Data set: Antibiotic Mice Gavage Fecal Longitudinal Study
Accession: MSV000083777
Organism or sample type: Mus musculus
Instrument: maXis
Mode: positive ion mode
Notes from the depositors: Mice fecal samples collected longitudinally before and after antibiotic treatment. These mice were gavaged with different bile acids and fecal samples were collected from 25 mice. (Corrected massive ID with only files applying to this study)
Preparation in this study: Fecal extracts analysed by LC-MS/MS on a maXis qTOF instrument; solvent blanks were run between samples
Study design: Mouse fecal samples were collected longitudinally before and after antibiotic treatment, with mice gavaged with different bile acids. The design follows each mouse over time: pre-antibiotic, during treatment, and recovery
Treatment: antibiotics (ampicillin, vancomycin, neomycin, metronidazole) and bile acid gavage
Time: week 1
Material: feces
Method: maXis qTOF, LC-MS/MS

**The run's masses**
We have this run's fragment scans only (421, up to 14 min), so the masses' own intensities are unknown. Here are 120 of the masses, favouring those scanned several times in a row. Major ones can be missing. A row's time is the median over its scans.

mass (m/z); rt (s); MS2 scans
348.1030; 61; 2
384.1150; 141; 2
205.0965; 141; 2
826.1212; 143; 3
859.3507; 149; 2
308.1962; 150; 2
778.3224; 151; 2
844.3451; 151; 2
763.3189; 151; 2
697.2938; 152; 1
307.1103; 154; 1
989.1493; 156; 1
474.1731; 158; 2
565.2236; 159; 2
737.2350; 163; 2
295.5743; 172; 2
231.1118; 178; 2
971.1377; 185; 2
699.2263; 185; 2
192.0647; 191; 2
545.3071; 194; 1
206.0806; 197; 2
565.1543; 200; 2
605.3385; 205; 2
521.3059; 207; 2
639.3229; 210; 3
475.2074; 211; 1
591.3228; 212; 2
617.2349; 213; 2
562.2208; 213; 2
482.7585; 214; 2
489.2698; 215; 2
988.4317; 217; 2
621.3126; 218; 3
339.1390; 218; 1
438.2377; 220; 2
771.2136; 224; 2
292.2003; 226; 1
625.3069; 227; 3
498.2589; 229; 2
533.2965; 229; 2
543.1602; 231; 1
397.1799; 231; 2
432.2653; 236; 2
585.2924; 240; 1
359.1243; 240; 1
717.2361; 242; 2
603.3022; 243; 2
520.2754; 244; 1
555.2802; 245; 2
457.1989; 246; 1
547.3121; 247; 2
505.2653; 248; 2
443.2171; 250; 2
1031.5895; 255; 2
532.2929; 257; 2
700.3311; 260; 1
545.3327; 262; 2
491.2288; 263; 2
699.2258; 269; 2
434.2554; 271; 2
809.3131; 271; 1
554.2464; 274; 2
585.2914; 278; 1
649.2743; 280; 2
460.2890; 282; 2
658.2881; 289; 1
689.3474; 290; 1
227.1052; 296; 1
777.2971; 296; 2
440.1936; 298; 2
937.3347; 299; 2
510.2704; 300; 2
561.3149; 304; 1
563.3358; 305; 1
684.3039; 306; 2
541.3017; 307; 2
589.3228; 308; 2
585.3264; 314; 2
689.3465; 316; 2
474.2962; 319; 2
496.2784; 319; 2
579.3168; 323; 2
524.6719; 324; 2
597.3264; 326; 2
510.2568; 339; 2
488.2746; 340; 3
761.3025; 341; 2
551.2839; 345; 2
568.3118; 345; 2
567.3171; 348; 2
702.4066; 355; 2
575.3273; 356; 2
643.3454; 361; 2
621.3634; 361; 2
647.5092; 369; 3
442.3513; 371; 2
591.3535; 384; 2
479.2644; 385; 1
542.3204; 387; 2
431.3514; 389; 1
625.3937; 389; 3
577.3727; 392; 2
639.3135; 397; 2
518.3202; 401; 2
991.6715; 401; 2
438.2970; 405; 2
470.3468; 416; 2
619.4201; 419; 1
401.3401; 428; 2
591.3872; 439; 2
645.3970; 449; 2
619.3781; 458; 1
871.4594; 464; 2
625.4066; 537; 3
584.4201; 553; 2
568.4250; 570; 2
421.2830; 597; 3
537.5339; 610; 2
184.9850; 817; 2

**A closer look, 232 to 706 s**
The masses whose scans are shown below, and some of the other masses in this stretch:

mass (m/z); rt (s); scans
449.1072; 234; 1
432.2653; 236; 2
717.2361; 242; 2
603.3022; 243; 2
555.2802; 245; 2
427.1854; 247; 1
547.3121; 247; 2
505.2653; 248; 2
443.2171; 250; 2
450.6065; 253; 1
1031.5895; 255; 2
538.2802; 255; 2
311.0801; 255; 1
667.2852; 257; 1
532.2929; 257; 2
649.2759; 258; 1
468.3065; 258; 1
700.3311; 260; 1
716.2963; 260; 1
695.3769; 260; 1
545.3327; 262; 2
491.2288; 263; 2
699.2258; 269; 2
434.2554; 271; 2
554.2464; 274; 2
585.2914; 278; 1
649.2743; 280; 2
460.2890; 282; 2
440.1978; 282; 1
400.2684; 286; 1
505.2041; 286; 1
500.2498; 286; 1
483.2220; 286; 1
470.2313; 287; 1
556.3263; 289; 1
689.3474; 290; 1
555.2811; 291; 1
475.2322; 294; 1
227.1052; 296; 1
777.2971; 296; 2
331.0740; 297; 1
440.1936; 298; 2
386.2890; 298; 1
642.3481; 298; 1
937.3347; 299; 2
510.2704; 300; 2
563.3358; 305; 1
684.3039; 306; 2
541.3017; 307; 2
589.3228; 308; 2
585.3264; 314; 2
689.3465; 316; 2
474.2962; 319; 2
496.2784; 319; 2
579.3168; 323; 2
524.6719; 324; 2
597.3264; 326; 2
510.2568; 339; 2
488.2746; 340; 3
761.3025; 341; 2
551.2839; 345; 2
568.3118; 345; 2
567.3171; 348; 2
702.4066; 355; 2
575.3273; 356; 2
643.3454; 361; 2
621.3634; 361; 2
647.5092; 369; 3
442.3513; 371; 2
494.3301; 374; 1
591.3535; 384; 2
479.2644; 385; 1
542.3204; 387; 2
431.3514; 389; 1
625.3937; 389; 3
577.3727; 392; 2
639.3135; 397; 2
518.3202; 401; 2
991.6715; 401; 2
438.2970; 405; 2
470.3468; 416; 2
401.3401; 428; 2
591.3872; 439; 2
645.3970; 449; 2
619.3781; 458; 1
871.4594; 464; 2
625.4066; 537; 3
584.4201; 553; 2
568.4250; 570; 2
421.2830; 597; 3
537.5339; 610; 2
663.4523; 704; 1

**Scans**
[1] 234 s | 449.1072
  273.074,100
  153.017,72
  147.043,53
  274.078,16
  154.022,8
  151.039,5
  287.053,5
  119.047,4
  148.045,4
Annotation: Ion formula C21H21O11+; adduct and structure open. Estimated probability 0.98. Class: Flavonoids.

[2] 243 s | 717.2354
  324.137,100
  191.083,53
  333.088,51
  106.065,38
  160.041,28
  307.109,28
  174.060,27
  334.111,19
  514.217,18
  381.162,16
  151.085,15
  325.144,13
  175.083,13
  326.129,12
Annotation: Fragments: 191.083 C7H15N2O2S+, 106.065 C7H8N+. Ion C32H41N6O9S2+, likely [M+H]+ of C32H40N6O9S2; structure open. Estimated probability 0.91.
Candidates for C32H40N6O9S2 [M+H]+, with the chance of each: CC1(C)SC(CN(C(=O)O)C(=O)C(NC(=O)C(NC(=O)C(N)c2ccccc2)C2NC(C(=O)O)C(C)(C)S2)c2ccccc2)NC1C(=O)O, p=45%; CC1(C)SC(C(NC(=O)C(NC(=O)C(NC(=O)C(N)c2ccccc2)C2NC(C(=O)O)C(C)(C)S2)c2ccccc2)C(=O)O)NC1C(=O)O, p=19%; CC1(C)SC(CNC(=O)C(NC(=O)C(NC(=O)C(NC(=O)O)c2ccccc2)C2NC(C(=O)O)C(C)(C)S2)c2ccccc2)NC1C(=O)O (in silico), p=4%; none of these, p=32%

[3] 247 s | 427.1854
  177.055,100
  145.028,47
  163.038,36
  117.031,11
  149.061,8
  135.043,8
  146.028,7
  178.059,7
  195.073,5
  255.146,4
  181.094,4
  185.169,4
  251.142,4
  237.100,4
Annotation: Fragment formulas: 163.038 C9H7O3+, 145.028 C9H5O2+, 135.043 C8H7O2+. Ion C23H27N2O6+, likely [M+H]+ of C23H26N2O6; structure open.

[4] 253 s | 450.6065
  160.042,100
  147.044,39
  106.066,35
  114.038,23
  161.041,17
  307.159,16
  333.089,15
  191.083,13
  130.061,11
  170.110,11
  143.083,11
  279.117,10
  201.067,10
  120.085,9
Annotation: No formula scored well. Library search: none.

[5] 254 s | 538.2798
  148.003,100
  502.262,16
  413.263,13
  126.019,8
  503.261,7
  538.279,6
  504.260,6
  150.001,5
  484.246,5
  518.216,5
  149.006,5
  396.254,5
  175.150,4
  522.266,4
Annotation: Assigned product ions: 413.263 C24H38NaO4+, 175.150 C10H23S+, 126.019 C5H4NO3+. Ion C26H45NNaO7S+, likely [M+Na]+ of C26H45NO7S; structure open. Estimated probability 0.98. Class: Steroids and steroid derivatives.
Candidates for C26H45NO7S [M+Na]+, with the chance of each: taurohyocholic acid, CC(CCC(=O)NCCS(=O)(=O)O)C1CCC2C3C(O)C(O)C4CC(O)CCC4(C)C3CCC12C, p=10%; CC(CCC(=O)NCCS(=O)(=O)O)C1CCC2C3C(O)CC4CC(O)CCC4(C)C3(O)CCC12C, p=4%; CC(CCC(=O)NCCS(=O)(=O)O)C1CCC2C3(O)CCC4CC(O)CCC4(C)C3CC(O)C12C, p=3%; none of these, p=83%

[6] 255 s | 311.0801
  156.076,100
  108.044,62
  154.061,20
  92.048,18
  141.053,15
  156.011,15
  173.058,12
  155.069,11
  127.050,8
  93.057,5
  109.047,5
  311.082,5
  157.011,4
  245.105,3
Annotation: Assigned product ions: 156.076 C6H10N3O2+, 108.044 C6H6NO+. Likely Sulfadimethoxine, COc1cc(NS(=O)(=O)c2ccc(N)cc2)nc(OC)n1 (C12H14N4O4S, [M+H]+). Estimated probability 0.76. Class: Benzene and substituted derivatives.
Candidates for C12H14N4O4S [M+H]+, with the chance of each: Sulfadimethoxine, COc1cc(NS(=O)(=O)c2ccc(N)cc2)nc(OC)n1, p=76%; sulphamoprine, COc1cc(OC)nc(NS(=O)(=O)c2ccc(N)cc2)n1, p=9%; Sulfadoxine, COc1ncnc(NS(=O)(=O)c2ccc(N)cc2)c1OC, p=5%; none of these, p=10%

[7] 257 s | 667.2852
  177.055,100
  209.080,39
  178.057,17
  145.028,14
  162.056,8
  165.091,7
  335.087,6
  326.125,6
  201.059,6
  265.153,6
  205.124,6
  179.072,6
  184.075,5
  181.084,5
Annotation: Fragments: 209.080 C11H13O4+, 165.091 C10H13O2+, 145.028 C9H5O2+. Ion formula probably C35H43N2O11+.

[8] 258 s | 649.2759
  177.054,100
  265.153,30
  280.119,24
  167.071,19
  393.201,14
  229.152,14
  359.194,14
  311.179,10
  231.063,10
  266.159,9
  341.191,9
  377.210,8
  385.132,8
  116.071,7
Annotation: Ion C35H41N2O10+, likely [M+H]+ of C35H40N2O10; structure open. This scan alone may not settle the call. Estimated probability 0.73.

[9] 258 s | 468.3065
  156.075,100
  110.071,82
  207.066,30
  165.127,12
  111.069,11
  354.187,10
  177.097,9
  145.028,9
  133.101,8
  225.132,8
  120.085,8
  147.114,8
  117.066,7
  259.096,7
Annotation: Ion formula probably C24H42N3O6+.

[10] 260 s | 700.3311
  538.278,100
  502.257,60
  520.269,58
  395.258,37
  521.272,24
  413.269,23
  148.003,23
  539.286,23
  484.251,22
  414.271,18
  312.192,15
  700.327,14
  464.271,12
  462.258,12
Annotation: Precursor loses C6H10O5 to 538.278, C6H12O6 to 520.269. Assigned ions: 502.257 C26H41NNaO5S+, 312.192 C18H27NNaO2+. Tentatively CC(CCC(=O)NCCS(=O)(=O)O)C1CCC2C3C(O)CC4CC(OC5OC(CO)C(O)C(O)C5O)CCC4(C)C3CC(O)C12C or a related isomer (C32H55NO12S, [M+Na]+). Estimated probability 0.52.

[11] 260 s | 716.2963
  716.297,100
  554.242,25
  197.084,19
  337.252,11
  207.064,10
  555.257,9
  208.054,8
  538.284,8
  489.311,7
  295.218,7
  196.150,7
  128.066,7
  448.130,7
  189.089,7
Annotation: Precursor loses C6H10O5 to 554.242. No formula scored well. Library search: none.

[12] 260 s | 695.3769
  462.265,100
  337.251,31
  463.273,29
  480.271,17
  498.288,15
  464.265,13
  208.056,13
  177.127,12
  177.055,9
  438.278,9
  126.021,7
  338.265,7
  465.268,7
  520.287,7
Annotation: Comes out with scan 10, and together they fit one molecule, C32H55NO12S, as [M+Na]+ there and [M+NH4]+ here. So this ion is probably C32H59N2O12S+.

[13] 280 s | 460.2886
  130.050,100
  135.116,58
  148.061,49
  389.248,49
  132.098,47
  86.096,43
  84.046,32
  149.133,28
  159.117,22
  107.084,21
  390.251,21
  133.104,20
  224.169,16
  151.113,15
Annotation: Ion formula probably C23H42NO8+. This scan alone may not settle the call.

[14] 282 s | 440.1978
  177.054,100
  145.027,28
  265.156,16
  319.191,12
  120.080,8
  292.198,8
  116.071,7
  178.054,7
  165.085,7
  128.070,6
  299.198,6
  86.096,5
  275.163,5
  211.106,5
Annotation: Fragments with one fitting formula: 120.080 C8H10N+, 86.096 C5H12N+. No formula scored well. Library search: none.

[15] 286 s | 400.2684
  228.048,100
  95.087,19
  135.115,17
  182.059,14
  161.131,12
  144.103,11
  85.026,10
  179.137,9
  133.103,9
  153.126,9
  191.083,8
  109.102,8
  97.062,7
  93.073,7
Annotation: Assigned ions: 182.059 C12H8NO+, 161.131 C12H17+, 153.126 C10H17O+. Ion formula probably C21H38NO6+. Some main peaks are unassigned, so the spectrum may be mixed.

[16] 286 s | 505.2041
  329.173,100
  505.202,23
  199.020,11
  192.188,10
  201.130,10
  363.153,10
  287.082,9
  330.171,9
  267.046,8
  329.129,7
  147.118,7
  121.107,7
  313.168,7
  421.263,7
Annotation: Precursor loses C6H8O6 to 329.173. Ion formula probably C24H34NaO10+. Estimated probability 0.78.

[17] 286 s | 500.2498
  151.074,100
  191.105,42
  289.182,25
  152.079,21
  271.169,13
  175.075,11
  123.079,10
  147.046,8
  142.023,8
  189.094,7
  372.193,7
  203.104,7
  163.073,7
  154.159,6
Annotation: Ion formula probably C24H38NO10+. This scan alone may not settle the call. Estimated probability 0.82.

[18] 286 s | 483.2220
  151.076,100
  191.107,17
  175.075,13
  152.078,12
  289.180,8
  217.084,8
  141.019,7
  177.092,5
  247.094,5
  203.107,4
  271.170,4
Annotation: Ion formula probably C24H35O10+. This ion alone may not settle the call. Estimated probability 0.87.

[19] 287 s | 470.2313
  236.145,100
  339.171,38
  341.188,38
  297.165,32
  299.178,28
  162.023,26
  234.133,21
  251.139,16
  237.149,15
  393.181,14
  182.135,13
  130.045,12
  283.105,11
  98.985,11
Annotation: Precursor loses C5H7NO3 to 341.188. No formula scored well. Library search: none.

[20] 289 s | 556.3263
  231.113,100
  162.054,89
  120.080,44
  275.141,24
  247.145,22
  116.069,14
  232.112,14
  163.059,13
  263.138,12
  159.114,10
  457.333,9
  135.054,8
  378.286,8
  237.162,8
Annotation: Ion formula probably C29H50NO7S+. This scan alone may not settle the call. Estimated probability 0.76.

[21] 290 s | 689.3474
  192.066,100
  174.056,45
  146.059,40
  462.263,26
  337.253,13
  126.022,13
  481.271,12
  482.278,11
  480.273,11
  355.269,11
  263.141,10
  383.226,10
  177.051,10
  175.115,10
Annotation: No formula scored well. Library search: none.

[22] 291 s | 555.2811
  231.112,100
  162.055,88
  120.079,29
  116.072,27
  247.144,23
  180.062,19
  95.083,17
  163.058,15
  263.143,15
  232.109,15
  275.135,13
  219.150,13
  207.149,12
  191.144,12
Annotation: Ion C29H39N4O7+, likely [M+H]+ of C29H38N4O7; structure open. This scan alone may not settle the call. Estimated probability 0.78.
Candidates for C29H38N4O7 [M+H]+, with the chance of each: CC(C)CC(N)C(=O)NC(C(=O)NC(Cc1ccccc1)C(=O)N1CCCC1C(=O)O)C(O)c1ccc(O)cc1 (in silico), p=10%; none of these, p=90%

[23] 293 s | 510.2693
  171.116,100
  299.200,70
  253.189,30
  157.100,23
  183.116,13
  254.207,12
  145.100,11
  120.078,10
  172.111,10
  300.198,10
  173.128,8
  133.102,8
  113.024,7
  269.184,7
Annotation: Fragments: 299.200 C20H27O2+, 171.116 C13H15+. Ion C26H40NO9+, likely [M+NH4]+ of C26H36O9; structure open. Estimated probability 0.80.

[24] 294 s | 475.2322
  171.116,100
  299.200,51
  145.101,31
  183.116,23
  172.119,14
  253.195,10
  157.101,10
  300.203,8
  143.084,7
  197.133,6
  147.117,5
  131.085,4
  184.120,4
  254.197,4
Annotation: Assigned product ions: 299.200 C20H27O2+, 253.195 C19H25+, 183.116 C14H15+, 171.116 C13H15+, 157.101 C12H13+, 145.101 C11H13+. Ion C26H35O8+, likely [M+H]+ of C26H34O8; structure open. Estimated probability 0.92.

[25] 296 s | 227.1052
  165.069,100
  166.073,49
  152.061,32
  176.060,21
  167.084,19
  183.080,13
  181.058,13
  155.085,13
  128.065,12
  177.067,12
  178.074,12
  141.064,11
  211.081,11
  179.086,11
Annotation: Precursor loses C2H4O2 to 167.084. Tentatively Pinosylvin methyl ether, COc1cc(O)cc(C=Cc2ccccc2)c1 (C15H14O2, [M+H]+). This scan alone may not settle the call. Estimated probability 0.56.
Candidates for C15H14O2 [M+H]+, with the chance of each: Pinosylvin methyl ether, COc1cc(O)cc(C=Cc2ccccc2)c1, p=56%; 5-methoxy-2-[(E)-2-phenylethenyl]phenol, COc1ccc(C=Cc2ccccc2)c(O)c1, p=5%; none of these, p=39%

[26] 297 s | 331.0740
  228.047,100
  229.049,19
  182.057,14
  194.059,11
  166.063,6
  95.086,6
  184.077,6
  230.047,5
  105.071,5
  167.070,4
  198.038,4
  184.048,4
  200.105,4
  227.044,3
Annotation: Assigned product ions: 228.047 C13H10NOS+, 194.059 C13H8NO+, 167.070 C9H11O3+. Ion formula probably C16H15N2O4S+. Estimated probability 0.64.

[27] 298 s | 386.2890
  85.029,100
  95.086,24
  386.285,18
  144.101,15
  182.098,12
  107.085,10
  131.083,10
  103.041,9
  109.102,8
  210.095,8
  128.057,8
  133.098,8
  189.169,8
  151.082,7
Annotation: Assigned product ions: 144.101 C7H14NO2+, 107.085 C8H11+, 85.029 C4H5O2+. Fragments are those of a acylcarnitine. Mass fits CAR 14:1;O, C21H39NO5, as [M+H]+.

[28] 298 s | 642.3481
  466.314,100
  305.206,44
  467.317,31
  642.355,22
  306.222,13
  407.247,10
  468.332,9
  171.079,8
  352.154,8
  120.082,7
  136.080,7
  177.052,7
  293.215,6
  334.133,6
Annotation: Precursor loses C6H8O6 to 466.314. Ion C32H52NO12+, likely [M+H]+ of C32H51NO12; structure open. This scan alone may not settle the call. Estimated probability 0.75.
Candidates for C32H51NO12 [M+H]+, with the chance of each: C[N+](C)(C)CC(CC(=O)[O-])OC(=O)CCCCCCCCCCCCc1cc(O)cc(OC2OC(C(=O)O)C(O)C(O)C2O)c1 (in silico), p=12%; none of these, p=88%

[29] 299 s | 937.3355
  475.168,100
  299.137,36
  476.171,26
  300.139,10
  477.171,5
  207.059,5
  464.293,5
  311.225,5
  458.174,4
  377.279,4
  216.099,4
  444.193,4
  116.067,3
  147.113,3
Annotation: Fragments: 299.137 C17H19N2O3+, 207.059 C6H11N2O6+. Tentatively Bilirubin diglucuronide, C=CC1=C(C)C(=Cc2[nH]c(Cc3[nH]c(C=C4NC(=O)C(C)=C4C=C)c(C)c3CCC(=O)OC3OC(C(=O)O)C(O)C(O)C3O)c(CCC(=O)OC3OC(C(=O)O)C(O)C(O)C3O)c2C)NC1=O or a related isomer (C45H52N4O18, [M+H]+). Estimated probability 0.52.
Candidates for C45H52N4O18 [M+H]+, with the chance of each: Bilirubin diglucuronide, C=CC1=C(C)C(=Cc2[nH]c(Cc3[nH]c(C=C4NC(=O)C(C)=C4C=C)c(C)c3CCC(=O)OC3OC(C(=O)O)C(O)C(O)C3O)c(CCC(=O)OC3OC(C(=O)O)C(O)C(O)C3O)c2C)NC1=O, p=30%; C=CC1=C(C)C(OC(=O)C2OC(O)C(O)C(O)C2O)=NC1=Cc1[nH]c(Cc2[nH]c(C=C3N=C(OC(=O)C4OC(O)C(O)C(O)C4O)C(C=C)=C3C)c(C)c2CCC(=O)O)c(CCC(=O)O)c1C, p=4%; none of these, p=66%

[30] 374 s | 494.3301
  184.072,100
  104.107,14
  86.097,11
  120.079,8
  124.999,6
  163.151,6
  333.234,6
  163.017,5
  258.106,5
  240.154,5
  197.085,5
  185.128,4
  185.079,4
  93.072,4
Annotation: Fragments with one fitting formula: 104.107 C5H14NO+, 86.097 C5H12N+. No formula scored well. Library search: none.

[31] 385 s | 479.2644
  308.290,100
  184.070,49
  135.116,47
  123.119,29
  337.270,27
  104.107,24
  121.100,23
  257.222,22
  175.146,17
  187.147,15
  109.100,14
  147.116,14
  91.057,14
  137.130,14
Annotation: Fragments with one fitting formula: 147.116 C11H15+, 135.116 C10H15+, 121.100 C9H13+, 109.100 C8H13+, 104.107 C5H14NO+. Often a marker: 104.107 (choline); isomers are possible. No formula scored well. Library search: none.

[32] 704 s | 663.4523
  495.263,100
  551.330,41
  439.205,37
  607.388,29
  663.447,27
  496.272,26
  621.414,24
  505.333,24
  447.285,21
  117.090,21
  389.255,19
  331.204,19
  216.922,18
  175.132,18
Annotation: Precursor loses C4H8 to 607.388. Fragment formulas: 607.388 C38H56O4P+, 495.263 C30H40O4P+. Tentatively Tris(2,4-di-tert-butylphenyl)phosphate, CC(C)(C)c1ccc(OP(=O)(Oc2ccc(C(C)(C)C)cc2C(C)(C)C)Oc2ccc(C(C)(C)C)cc2C(C)(C)C)c(C(C)(C)C)c1 or a related isomer (C42H63O4P, [M+H]+).

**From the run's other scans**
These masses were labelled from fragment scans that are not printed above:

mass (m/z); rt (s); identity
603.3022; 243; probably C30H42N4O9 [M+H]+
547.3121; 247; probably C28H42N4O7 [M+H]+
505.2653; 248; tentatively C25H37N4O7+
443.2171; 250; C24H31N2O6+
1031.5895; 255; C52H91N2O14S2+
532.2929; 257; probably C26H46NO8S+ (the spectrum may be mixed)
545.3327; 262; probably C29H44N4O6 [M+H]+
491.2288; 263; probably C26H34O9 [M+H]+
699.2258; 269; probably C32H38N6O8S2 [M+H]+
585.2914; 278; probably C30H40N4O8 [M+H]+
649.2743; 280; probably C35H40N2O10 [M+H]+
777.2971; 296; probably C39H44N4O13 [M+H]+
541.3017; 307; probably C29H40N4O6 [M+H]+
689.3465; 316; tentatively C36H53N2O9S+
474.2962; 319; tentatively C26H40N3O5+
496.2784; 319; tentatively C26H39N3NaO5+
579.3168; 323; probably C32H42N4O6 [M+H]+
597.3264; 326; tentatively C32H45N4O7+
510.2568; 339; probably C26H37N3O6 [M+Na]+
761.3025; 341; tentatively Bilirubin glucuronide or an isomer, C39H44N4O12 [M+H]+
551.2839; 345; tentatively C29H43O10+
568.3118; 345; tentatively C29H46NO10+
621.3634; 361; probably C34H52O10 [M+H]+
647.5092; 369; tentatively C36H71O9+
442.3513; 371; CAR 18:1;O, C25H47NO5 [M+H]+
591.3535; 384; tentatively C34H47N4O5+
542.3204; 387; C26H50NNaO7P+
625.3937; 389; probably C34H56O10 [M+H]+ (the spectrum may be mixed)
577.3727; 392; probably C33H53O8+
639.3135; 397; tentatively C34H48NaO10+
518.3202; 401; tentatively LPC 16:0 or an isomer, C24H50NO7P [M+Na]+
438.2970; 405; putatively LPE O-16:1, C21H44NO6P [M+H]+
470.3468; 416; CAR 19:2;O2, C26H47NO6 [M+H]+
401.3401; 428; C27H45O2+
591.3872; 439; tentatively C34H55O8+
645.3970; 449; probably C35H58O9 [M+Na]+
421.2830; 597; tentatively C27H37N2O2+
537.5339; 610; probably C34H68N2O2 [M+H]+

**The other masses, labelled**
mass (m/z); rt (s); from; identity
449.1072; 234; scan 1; C21H21O11+
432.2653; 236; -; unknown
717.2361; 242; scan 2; probably C32H40N6O9S2 [M+H]+
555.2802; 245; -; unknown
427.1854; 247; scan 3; probably C23H26N2O6 [M+H]+
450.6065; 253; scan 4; unknown
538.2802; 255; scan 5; probably C26H45NO7S [M+Na]+
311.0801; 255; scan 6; likely Sulfadimethoxine, C12H14N4O4S [M+H]+, often an added standard
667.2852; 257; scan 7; tentatively C35H43N2O11+
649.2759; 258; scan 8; probably C35H40N2O10 [M+H]+
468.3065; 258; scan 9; tentatively C24H42N3O6+
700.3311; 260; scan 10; tentatively CC(CCC(=O)NCCS(=O)(=O)O)C1CCC2C3C(O)CC4CC(OC5OC(CO)C(O)C(O)C5O)CCC4(C)C3CC(O)C12C or an isomer, C32H55NO12S [M+Na]+
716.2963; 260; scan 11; unknown
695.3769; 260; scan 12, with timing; probably [M+NH4]+ of the molecule that gives 700.3311 (C32H55NO12S)
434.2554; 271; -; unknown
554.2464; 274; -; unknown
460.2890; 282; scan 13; tentatively C23H42NO8+
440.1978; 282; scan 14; unknown
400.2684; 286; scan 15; tentatively C21H38NO6+ (the spectrum may be mixed)
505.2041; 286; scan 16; tentatively C24H34NaO10+
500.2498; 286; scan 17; tentatively C24H38NO10+
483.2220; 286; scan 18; tentatively C24H35O10+
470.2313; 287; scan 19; unknown
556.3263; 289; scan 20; tentatively C29H50NO7S+
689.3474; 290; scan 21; unknown
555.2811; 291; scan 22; probably C29H38N4O7 [M+H]+
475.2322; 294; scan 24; probably C26H34O8 [M+H]+
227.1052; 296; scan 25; tentatively Pinosylvin methyl ether, C15H14O2 [M+H]+
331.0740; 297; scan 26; tentatively C16H15N2O4S+
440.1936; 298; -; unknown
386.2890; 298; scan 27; CAR 14:1;O, C21H39NO5 [M+H]+
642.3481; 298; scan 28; probably C32H51NO12 [M+H]+
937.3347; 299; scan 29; tentatively Bilirubin diglucuronide or an isomer, C45H52N4O18 [M+H]+
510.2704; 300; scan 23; probably C26H36O9 [M+NH4]+
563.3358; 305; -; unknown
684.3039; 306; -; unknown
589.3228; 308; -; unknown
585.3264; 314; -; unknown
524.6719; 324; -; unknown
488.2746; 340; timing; probably [M+H]+ of the molecule that gives 510.2568 (C26H37N3O6)
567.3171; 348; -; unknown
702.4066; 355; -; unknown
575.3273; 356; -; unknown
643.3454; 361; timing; probably [M+Na]+ of the molecule that gives 621.3634 (C34H52O10)
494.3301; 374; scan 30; unknown
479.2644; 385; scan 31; unknown
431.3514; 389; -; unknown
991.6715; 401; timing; probably [2M+H]+ of the molecule that gives 518.3202 (tentatively LPC 16:0 or an isomer)
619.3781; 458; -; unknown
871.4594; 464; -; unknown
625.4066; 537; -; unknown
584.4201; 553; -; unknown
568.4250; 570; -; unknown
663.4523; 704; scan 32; tentatively Tris(2,4-di-tert-butylphenyl)phosphate or an isomer, C42H63O4P [M+H]+, usually a lab contaminant

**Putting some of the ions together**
- At 260 s, 2 masses probably come from one molecule, tentatively CC(CCC(=O)NCCS(=O)(=O)O)C1CCC2C3C(O)CC4CC(OC5OC(CO)C(O)C(O)C5O)CCC4(C)C3CC(O)C12C or an isomer (C32H55NO12S): 700.3311 [M+Na]+ and 695.3769 [M+NH4]+.
- At 339 s, 2 masses probably come from one molecule, C26H37N3O6: 510.2568 [M+Na]+ and 488.2746 [M+H]+.
- At 361 s, 2 masses probably come from one molecule, C34H52O10: 621.3634 [M+H]+ and 643.3454 [M+Na]+.
- At 401 s, 2 masses probably come from one molecule, tentatively LPC 16:0 or an isomer (C24H50NO7P): 518.3202 [M+Na]+ and 991.6715 [2M+H]+.